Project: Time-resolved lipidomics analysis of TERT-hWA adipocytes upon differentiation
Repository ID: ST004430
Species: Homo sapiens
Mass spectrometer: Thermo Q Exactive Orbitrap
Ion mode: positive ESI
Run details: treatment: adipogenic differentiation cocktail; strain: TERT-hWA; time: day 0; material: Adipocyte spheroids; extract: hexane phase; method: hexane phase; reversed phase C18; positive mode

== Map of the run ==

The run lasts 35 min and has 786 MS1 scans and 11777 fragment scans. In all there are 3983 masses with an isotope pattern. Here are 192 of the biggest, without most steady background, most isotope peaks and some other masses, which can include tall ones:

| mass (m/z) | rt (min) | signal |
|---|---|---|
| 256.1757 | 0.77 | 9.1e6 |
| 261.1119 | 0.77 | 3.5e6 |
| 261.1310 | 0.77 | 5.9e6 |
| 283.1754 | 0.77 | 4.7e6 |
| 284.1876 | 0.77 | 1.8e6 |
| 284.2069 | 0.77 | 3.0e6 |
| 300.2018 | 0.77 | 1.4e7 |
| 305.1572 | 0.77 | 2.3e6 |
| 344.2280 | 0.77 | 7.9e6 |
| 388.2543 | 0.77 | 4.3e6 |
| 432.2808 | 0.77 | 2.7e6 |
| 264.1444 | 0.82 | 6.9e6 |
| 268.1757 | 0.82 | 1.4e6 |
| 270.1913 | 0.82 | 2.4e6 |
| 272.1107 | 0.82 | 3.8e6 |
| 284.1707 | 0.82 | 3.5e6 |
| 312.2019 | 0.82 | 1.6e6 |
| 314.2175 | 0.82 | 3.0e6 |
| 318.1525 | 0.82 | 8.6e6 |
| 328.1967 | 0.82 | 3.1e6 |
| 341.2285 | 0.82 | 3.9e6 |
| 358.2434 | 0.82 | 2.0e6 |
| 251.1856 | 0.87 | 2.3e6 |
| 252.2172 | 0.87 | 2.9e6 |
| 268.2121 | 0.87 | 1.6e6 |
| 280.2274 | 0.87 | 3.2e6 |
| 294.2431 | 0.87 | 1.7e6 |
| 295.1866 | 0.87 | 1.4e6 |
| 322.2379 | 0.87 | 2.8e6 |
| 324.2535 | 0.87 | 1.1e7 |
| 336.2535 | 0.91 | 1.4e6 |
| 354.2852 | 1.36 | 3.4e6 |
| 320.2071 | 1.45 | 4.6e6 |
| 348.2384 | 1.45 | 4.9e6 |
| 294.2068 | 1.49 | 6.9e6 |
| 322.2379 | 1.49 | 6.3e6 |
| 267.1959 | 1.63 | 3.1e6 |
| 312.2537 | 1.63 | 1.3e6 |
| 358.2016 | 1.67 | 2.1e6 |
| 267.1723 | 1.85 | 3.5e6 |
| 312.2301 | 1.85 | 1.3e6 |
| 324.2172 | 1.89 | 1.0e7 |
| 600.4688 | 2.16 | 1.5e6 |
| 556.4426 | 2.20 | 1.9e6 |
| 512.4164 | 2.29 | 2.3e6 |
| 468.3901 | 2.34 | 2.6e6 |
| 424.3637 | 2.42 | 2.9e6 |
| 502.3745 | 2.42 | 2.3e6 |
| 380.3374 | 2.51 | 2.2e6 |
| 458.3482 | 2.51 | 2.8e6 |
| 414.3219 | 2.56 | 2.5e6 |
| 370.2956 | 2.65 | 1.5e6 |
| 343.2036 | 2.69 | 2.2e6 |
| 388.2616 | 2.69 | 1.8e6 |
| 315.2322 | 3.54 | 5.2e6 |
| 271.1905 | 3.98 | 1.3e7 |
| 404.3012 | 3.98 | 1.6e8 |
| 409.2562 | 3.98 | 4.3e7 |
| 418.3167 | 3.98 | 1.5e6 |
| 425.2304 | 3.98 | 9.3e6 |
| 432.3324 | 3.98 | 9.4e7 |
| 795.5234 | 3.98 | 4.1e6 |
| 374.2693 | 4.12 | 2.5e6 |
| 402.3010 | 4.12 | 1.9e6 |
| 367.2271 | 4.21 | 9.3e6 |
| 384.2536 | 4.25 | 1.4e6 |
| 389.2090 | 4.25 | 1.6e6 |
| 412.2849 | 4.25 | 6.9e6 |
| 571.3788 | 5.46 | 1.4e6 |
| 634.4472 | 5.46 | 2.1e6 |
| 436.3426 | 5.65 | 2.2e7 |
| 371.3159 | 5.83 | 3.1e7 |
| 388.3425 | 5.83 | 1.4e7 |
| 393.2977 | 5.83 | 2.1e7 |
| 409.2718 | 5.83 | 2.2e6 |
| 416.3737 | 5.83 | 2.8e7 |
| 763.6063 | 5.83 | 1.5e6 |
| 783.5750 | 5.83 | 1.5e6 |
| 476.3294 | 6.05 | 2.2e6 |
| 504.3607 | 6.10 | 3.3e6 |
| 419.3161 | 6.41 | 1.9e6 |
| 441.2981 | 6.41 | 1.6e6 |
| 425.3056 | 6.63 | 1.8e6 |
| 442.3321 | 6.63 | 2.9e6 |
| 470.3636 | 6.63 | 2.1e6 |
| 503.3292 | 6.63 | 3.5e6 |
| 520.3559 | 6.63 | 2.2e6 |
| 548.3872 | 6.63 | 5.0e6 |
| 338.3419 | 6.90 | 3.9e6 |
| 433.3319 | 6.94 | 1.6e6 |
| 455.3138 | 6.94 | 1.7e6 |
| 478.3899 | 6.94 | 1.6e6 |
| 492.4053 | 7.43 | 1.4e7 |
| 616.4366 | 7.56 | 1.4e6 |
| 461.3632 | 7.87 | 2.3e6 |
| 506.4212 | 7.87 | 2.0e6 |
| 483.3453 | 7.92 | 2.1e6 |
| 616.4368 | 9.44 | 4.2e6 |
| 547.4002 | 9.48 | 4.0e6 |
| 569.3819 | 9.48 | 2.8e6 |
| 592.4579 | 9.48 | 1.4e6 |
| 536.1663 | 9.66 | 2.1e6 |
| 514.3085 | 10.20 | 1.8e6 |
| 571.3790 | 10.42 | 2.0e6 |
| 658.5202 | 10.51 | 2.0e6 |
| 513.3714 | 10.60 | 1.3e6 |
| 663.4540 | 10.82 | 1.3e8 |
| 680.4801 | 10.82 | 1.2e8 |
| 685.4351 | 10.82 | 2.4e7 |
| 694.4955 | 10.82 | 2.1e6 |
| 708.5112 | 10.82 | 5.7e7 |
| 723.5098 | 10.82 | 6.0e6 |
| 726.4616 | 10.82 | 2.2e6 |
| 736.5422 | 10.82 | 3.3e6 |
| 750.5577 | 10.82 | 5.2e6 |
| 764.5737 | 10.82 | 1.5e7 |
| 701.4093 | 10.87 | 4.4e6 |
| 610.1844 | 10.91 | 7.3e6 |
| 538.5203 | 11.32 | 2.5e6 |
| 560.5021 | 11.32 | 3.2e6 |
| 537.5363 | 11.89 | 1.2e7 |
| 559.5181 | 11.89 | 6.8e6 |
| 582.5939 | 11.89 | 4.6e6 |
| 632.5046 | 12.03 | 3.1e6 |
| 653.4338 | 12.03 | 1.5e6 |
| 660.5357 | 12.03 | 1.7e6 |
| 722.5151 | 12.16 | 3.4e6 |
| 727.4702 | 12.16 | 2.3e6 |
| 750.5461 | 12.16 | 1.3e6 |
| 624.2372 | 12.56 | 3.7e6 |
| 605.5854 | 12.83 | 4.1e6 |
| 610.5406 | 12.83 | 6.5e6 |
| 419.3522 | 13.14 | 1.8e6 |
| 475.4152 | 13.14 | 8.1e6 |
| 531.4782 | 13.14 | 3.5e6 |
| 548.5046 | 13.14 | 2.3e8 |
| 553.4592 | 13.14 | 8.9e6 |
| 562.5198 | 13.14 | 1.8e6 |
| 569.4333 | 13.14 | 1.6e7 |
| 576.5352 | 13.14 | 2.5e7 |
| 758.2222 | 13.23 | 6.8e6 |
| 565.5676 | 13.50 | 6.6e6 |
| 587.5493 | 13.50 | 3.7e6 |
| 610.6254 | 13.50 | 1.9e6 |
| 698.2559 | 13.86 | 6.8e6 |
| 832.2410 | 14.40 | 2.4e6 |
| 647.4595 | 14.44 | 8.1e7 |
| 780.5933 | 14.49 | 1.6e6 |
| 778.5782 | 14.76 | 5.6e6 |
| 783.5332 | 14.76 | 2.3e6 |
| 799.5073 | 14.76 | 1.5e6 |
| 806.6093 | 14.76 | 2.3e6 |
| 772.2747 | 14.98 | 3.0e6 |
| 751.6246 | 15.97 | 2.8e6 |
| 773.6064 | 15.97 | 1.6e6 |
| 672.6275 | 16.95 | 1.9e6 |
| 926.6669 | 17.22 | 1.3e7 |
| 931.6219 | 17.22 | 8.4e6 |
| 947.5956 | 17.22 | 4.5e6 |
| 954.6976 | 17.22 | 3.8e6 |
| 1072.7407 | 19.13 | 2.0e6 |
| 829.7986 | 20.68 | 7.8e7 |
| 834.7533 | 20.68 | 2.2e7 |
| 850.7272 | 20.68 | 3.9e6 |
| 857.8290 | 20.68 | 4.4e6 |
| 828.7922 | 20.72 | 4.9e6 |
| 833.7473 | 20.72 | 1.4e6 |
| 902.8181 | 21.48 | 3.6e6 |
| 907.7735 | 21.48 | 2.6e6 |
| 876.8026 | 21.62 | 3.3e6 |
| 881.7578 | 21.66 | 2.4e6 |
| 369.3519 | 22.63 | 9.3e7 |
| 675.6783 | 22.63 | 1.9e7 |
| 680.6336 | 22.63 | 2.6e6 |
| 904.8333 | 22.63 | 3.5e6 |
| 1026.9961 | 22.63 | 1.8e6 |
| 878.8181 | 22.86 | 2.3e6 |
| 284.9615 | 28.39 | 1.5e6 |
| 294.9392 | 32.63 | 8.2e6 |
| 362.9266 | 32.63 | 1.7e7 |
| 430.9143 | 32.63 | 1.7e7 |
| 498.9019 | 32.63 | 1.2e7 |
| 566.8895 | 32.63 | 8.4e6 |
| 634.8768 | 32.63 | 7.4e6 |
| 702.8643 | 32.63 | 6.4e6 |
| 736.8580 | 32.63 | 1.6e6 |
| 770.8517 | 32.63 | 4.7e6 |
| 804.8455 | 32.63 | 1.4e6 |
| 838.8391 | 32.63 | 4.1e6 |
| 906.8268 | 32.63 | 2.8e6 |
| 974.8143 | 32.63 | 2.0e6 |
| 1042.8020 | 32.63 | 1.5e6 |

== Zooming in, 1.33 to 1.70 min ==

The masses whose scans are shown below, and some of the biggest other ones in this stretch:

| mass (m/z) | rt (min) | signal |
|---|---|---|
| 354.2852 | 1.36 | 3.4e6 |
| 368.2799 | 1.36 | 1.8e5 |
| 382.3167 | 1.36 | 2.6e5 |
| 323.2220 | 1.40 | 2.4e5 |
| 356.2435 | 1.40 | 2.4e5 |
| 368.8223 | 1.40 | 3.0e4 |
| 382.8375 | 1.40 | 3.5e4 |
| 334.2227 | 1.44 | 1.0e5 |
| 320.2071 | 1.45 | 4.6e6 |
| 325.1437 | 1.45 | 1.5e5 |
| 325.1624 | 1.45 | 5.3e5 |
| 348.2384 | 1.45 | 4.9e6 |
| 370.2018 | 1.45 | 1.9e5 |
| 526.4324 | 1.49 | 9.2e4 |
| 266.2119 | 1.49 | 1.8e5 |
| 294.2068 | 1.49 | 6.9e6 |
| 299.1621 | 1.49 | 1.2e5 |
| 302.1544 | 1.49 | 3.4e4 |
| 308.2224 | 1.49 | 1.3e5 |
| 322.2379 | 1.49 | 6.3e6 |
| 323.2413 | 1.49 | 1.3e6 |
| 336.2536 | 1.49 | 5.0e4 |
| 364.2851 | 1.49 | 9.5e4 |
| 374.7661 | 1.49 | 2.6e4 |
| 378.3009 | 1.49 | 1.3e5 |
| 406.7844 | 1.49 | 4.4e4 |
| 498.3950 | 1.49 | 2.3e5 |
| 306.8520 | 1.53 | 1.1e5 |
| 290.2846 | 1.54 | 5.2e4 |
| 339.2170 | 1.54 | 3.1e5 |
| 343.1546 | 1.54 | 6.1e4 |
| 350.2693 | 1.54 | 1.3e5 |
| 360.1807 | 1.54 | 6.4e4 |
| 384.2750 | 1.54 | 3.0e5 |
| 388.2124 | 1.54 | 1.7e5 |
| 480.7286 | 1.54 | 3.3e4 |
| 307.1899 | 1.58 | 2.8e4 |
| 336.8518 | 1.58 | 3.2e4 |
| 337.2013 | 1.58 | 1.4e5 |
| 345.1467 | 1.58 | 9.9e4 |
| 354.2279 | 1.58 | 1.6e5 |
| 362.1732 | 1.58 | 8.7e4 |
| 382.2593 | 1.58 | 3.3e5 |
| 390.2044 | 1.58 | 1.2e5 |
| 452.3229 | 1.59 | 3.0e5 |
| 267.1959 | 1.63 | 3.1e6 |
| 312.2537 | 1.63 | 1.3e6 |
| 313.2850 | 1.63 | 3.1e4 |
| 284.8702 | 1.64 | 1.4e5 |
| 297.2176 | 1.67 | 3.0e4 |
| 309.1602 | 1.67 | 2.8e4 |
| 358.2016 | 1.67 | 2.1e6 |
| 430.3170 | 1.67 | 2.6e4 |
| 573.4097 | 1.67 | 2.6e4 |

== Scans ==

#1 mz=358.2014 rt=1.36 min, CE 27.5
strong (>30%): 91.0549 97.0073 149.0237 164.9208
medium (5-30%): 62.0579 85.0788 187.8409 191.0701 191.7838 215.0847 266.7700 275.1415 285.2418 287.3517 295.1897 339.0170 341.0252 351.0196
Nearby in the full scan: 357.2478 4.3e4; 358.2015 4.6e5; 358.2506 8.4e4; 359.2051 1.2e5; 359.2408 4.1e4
Best ion formula, uncertain: C21H28NO4+. This scan alone may not settle the call. Some main peaks are unassigned, so the spectrum may be mixed.

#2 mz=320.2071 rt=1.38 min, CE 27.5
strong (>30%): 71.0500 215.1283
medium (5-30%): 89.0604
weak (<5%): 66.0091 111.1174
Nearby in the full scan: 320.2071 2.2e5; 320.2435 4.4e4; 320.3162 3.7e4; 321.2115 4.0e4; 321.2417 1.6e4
Likely Tributyrin (C4:0), CCCC(=O)OCC(COC(=O)CCC)OC(=O)CCC (C15H26O6, [M+NH4]+). Confidence 0.80.
Possible structures for C15H26O6 [M+NH4]+ (probability):
Tributyrin (C4:0), CCCC(=O)OCC(COC(=O)CCC)OC(=O)CCC: 0.80
2,3-bis(2-methylpropanoyloxy)propyl 2-methylpropanoate, CC(C)C(=O)OCC(COC(=O)C(C)C)OC(=O)C(C)C: 0.04
other: 0.16
Fragment ions:
215.1283 C11H19O4+ loss of C4H11NO2
89.0604 C4H9O2+
71.0500 C4H7O+

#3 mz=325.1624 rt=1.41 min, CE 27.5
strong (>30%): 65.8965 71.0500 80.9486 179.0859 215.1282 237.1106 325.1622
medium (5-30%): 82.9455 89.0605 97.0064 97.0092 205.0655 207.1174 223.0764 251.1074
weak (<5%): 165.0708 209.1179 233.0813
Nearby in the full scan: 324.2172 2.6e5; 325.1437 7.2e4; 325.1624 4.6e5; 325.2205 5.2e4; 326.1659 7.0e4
Appears at about the same time as scan 2, and the two masses fit one molecule, C15H26O6, as [M+NH4]+ there and [M+Na]+ here. Likely Tributyrin (C4:0), CCCC(=O)OCC(COC(=O)CCC)OC(=O)CCC (C15H26O6, [M+Na]+). Confidence 0.83. Class: Glycerolipids.
Possible structures for C15H26O6 [M+Na]+ (probability):
Tributyrin (C4:0), CCCC(=O)OCC(COC(=O)CCC)OC(=O)CCC: 0.83
1,1-di(butanoyloxy)propyl butanoate, CCCC(=O)OC(CC)(OC(=O)CCC)OC(=O)CCC: 0.04
2,3-bis(2-methylpropanoyloxy)propyl 2-methylpropanoate, CC(C)C(=O)OCC(COC(=O)C(C)C)OC(=O)C(C)C: 0.03
other: 0.10
Fragment ions:
325.1622 C15H26NaO6+ (precursor)
237.1106 C11H18NaO4+ loss of C4H8O2
215.1282 C11H19O4+ loss of C4H7NaO2
209.1179 C12H17O3+
165.0708 C13H9+
89.0605 C4H9O2+
71.0500 C4H7O+

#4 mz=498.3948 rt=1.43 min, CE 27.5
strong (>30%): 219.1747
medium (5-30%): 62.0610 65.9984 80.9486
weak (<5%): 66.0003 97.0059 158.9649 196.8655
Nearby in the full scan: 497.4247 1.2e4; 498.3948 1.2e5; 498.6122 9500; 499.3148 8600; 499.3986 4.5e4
Ranked ion formulas (unconfirmed): C32H52NO3+ 0.39.

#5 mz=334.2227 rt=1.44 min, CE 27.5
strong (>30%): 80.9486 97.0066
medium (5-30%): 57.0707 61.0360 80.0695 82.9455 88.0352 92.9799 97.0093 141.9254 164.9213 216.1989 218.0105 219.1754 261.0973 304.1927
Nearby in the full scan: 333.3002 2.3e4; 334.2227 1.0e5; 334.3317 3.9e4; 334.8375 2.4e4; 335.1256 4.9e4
Best ion formula, uncertain: C16H32NO6+. Another ion of the same compound would help confirm this. Some main peaks are unassigned, so the spectrum may be mixed.

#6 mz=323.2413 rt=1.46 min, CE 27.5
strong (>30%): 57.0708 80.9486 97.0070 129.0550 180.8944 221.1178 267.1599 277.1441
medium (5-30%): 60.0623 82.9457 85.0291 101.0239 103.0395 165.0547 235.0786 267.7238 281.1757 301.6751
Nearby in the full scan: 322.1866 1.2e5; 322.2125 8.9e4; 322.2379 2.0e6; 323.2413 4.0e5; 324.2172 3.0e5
Best ion formula, uncertain: C19H32NO3+. What was isolated is the M+1 isotope of that ion.

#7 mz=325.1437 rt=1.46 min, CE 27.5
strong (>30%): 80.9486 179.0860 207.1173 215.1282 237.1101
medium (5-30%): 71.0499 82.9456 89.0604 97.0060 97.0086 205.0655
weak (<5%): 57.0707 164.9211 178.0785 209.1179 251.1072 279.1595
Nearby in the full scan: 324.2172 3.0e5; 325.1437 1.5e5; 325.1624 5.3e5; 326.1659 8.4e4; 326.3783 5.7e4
Likely formula C20H20O4 ([M+H]+, ion C20H21O4+). Confidence 0.85. The spectrum may be mixed.
Fragment ions:
209.1179 C12H17O3+ loss of C8H4O
207.1173 C16H15+ loss of C4H6O4
205.0655 C15H9O+ loss of C5H12O3
179.0860 C14H11+ loss of C6H10O4
71.0499 C4H7O+

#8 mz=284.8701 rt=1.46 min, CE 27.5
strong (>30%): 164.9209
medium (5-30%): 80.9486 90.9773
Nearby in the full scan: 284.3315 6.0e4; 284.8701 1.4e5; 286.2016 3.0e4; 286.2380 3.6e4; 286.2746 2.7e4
Reads as inorganic or metal-containing ion. Confidence 0.80. The spectrum may be mixed.

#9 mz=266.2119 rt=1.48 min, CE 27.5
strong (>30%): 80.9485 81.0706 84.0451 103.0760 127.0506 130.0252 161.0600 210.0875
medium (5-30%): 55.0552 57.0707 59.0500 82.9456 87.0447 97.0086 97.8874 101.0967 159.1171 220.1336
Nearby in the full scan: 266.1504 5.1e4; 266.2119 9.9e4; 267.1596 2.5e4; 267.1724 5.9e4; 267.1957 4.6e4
Low-mass fragments fit 103.0760 C5H11O2+, 101.0967 C6H13O+, 87.0447 C4H7O2+. The spectrum may be mixed.

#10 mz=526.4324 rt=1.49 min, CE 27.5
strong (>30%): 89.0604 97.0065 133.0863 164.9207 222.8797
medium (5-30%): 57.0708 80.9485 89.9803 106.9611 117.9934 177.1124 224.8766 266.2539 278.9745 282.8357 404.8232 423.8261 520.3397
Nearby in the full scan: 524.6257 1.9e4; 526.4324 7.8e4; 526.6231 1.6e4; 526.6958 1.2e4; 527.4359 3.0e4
Composition C27H60NO8+; not identified further. This scan alone may not settle the call. Some main peaks are unassigned, so the spectrum may be mixed.

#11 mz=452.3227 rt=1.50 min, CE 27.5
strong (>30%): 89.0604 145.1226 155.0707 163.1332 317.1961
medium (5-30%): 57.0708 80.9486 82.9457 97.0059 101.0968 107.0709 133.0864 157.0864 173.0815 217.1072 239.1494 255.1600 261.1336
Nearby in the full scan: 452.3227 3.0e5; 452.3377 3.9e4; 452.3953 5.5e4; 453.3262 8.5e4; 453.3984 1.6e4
Likely Bis[2-(2-butoxyethoxy)ethyl] hexandioate, CCCCOCCOCCOC(=O)CCCCC(=O)OCCOCCOCCCC (C22H42O8, [M+NH4]+). Confidence 0.71.
Possible structures for C22H42O8 [M+NH4]+ (probability):
Bis[2-(2-butoxyethoxy)ethyl] hexandioate, CCCCOCCOCCOC(=O)CCCCC(=O)OCCOCCOCCCC: 0.71
other: 0.29
Fragment ions:
239.1494 C10H23O6+
217.1072 C10H17O5+
173.0815 C8H13O4+
163.1332 C8H19O3+
157.0864 C8H13O3+
155.0707 C8H11O3+
145.1226 C8H17O2+
133.0864 C6H13O3+
107.0709 C4H11O3+
101.0968 C6H13O+
89.0604 C4H9O2+
57.0708 C4H9+

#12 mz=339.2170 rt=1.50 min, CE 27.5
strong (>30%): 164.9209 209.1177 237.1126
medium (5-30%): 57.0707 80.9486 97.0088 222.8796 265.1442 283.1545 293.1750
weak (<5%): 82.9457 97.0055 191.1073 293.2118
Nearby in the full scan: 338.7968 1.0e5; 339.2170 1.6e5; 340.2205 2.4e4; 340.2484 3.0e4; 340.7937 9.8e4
Best ion formula, uncertain: C19H31O5+. Confidence 0.51.
Fragment ions:
293.2118 C18H29O3+ loss of CH2O2
293.1750 C17H25O4+ loss of C2H6O
283.1545 C15H23O5+ loss of C4H8
265.1442 C15H21O4+ loss of C4H10O
237.1126 C13H17O4+ loss of C6H14O
209.1177 C12H17O3+ loss of C7H14O2
57.0707 C4H9+

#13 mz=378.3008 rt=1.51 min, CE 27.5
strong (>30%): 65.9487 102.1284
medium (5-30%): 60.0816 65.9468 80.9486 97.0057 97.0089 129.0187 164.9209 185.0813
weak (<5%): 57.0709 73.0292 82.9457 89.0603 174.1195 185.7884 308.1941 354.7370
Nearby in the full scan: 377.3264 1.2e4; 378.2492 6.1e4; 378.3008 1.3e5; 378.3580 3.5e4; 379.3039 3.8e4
Low-mass fragments fit 129.0187 C5H5O4+, 102.1284 C6H16N+.

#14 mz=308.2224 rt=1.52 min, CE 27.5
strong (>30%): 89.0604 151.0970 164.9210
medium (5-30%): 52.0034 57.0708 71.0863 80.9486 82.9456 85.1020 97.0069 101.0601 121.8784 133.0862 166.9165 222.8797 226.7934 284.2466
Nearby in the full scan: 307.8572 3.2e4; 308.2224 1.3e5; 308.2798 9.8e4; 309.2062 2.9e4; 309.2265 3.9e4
Composition C18H30NO3+; not identified further. Another ion of the same compound would help confirm this. Some main peaks are unassigned, so the spectrum may be mixed. The spectrum may be mixed.

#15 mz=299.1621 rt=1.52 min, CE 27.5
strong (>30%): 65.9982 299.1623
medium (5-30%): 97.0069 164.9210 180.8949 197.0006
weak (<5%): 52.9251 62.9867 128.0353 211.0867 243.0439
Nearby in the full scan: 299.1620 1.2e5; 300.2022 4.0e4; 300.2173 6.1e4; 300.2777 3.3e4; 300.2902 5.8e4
Composition C17H24NaO3+; not identified further. Another ion of the same compound would help confirm this.

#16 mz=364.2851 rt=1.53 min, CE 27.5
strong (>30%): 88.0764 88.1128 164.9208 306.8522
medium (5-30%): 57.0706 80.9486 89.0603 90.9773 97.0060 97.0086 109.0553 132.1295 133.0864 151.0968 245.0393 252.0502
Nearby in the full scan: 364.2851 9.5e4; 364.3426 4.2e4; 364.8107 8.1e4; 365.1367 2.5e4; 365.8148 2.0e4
Composition C22H38NO3+; not identified further. Some main peaks are unassigned, so the spectrum may be mixed. The spectrum may be mixed.

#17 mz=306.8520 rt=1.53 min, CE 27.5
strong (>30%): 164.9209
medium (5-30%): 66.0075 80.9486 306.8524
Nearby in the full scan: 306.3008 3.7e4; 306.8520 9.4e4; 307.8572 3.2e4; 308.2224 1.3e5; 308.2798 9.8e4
Reads as inorganic or metal-containing ion. Confidence 0.80.

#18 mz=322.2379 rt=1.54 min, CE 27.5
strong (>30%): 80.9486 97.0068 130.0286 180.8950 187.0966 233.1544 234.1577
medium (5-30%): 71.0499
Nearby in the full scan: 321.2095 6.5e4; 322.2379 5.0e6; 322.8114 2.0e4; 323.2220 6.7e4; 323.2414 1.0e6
Best ion formula, uncertain: C19H32NO3+. This scan alone may not settle the call. Some main peaks are unassigned, so the spectrum may be mixed.

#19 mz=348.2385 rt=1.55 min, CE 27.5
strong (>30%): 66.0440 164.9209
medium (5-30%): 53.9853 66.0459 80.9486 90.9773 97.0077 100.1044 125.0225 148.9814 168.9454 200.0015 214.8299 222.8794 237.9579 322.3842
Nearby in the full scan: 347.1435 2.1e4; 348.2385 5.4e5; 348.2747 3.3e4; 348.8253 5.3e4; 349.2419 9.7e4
Best ion formula, uncertain: C17H34NO6+. The call may need more than this one scan. Some main peaks are unassigned, so the spectrum may be mixed.

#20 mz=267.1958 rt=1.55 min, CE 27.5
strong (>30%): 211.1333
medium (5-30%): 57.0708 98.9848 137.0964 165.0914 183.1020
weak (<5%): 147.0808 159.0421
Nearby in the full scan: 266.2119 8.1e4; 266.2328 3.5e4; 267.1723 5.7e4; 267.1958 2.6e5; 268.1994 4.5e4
Likely formula C16H26O3 ([M+H]+, ion C16H27O3+). Confidence 0.86.
Fragment ions:
211.1333 C12H19O3+ loss of C4H8
183.1020 C10H15O3+ loss of C6H12
165.0914 C10H13O2+ loss of C6H14O
137.0964 C9H13O+ loss of C7H14O2
57.0708 C4H9+

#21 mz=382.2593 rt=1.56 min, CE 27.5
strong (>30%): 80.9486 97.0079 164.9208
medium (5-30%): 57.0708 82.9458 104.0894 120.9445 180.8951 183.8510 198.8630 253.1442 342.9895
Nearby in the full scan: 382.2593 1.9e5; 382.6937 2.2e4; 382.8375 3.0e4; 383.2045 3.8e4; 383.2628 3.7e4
Best ion formula, uncertain: C21H36NO5+. This scan alone may not settle the call. Some main peaks are unassigned, so the spectrum may be mixed.

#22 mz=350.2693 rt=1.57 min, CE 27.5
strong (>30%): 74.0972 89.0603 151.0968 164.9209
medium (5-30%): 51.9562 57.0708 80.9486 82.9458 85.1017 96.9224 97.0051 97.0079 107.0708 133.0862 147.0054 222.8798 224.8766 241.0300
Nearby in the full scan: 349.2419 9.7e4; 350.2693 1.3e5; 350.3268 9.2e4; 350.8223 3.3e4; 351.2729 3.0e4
Best ion formula, uncertain: C21H36NO3+. Some main peaks are unassigned, so the spectrum may be mixed. The spectrum may be mixed.

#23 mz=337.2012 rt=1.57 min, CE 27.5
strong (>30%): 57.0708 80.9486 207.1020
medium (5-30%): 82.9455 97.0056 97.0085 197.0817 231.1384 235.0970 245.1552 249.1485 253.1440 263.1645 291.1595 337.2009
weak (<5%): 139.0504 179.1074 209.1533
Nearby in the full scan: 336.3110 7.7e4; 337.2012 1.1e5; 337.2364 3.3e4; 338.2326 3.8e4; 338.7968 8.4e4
Best ion formula, uncertain: C19H29O5+. Confidence 0.64.
Fragment ions:
337.2009 C19H29O5+ (precursor)
291.1595 C17H23O4+ loss of C2H6O
263.1645 C16H23O3+ loss of C3H6O2
253.1440 C14H21O4+ loss of C5H8O
249.1485 C15H21O3+ loss of C4H8O2
245.1552 C16H21O2+ loss of C3H8O3
235.0970 C13H15O4+ loss of C6H14O
231.1384 C15H19O2+ loss of C4H10O3
209.1533 C13H21O2+ loss of C6H8O3
207.1020 C12H15O3+ loss of C7H14O2
197.0817 C10H13O4+ loss of C9H16O
179.1074 C11H15O2+ loss of C8H14O3
57.0708 C4H9+

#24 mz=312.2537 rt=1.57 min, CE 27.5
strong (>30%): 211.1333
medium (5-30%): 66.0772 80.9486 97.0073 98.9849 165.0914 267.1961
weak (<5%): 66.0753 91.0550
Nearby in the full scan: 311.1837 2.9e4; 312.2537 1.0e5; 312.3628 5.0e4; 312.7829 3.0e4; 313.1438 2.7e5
Likely formula C18H30O3 ([M+NH4]+, ion C18H34NO3+). Confidence 0.73. The spectrum may be mixed.
Fragment ions:
267.1961 C16H27O3+ loss of C2H7N
211.1333 C12H19O3+ loss of C6H15N
165.0914 C10H13O2+

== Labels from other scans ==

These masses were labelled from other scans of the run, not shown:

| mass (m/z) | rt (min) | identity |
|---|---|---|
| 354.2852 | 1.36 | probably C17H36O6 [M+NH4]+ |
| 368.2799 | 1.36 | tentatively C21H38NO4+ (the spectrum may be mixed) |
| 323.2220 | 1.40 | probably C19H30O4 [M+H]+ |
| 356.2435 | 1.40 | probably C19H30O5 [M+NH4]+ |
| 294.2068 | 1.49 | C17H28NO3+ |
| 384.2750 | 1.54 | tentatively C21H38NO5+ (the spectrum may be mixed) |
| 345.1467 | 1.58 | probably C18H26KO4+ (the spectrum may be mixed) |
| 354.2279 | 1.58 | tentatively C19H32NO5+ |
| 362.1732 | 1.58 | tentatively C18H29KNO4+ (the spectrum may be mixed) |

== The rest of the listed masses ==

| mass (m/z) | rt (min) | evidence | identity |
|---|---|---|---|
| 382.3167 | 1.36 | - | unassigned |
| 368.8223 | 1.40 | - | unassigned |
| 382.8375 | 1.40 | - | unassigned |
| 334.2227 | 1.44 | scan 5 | tentatively C16H32NO6+ (the spectrum may be mixed) |
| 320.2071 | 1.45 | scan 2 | likely Tributyrin (C4:0), C15H26O6 [M+NH4]+ |
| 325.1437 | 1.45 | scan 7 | probably C20H20O4 [M+H]+ (the spectrum may be mixed) |
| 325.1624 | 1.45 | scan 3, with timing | probably [M+Na]+ of the molecule that gives 320.2071 (likely Tributyrin (C4:0)) |
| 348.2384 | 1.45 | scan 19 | tentatively C17H34NO6+ (the spectrum may be mixed) |
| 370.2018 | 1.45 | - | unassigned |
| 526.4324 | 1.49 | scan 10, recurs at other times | probably C27H60NO8+ (the spectrum may be mixed) (perhaps background, or a peak's tail) |
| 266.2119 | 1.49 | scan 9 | unassigned |
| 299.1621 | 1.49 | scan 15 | probably C17H24NaO3+ |
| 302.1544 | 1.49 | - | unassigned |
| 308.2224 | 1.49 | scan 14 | probably C18H30NO3+ (the spectrum may be mixed) |
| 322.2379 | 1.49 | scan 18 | tentatively C19H32NO3+ (the spectrum may be mixed) |
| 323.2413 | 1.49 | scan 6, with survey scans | probably an isotope peak of 322.2379 |
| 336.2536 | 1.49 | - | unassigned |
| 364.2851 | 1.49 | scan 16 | probably C22H38NO3+ (the spectrum may be mixed) |
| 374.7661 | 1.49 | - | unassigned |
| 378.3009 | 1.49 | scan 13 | unassigned |
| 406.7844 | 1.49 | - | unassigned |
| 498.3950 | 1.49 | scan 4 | unassigned |
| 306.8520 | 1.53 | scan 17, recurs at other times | probably an inorganic or metal-containing ion (perhaps background, or a peak's tail) |
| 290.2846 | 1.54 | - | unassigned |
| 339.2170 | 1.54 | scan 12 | tentatively C19H31O5+ |
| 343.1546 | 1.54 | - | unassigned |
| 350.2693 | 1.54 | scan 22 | tentatively C21H36NO3+ (the spectrum may be mixed) |
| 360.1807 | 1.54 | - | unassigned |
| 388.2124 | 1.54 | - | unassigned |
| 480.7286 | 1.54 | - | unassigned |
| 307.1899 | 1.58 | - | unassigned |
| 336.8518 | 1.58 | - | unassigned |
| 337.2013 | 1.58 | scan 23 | tentatively C19H29O5+ |
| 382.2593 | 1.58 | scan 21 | tentatively C21H36NO5+ (the spectrum may be mixed) |
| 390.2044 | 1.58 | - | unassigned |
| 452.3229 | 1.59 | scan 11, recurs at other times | likely Bis[2-(2-butoxyethoxy)ethyl] hexandioate, C22H42O8 [M+NH4]+, usually a lab contaminant (perhaps background, or a peak's tail) |
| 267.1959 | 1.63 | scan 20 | probably C16H26O3 [M+H]+ |
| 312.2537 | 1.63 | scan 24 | probably C18H30O3 [M+NH4]+ (the spectrum may be mixed) |
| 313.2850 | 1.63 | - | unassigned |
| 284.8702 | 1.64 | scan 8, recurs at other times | probably an inorganic or metal-containing ion (perhaps background, or a peak's tail) |
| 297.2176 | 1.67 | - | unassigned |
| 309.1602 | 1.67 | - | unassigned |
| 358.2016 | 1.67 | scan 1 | tentatively C21H28NO4+ (the spectrum may be mixed) |
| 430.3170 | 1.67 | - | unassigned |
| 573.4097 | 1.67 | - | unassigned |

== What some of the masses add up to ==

- At 1.45 min, 2 masses probably come from one molecule, likely Tributyrin (C4:0) (C15H26O6): 320.2071 [M+NH4]+ and 325.1624 [M+Na]+.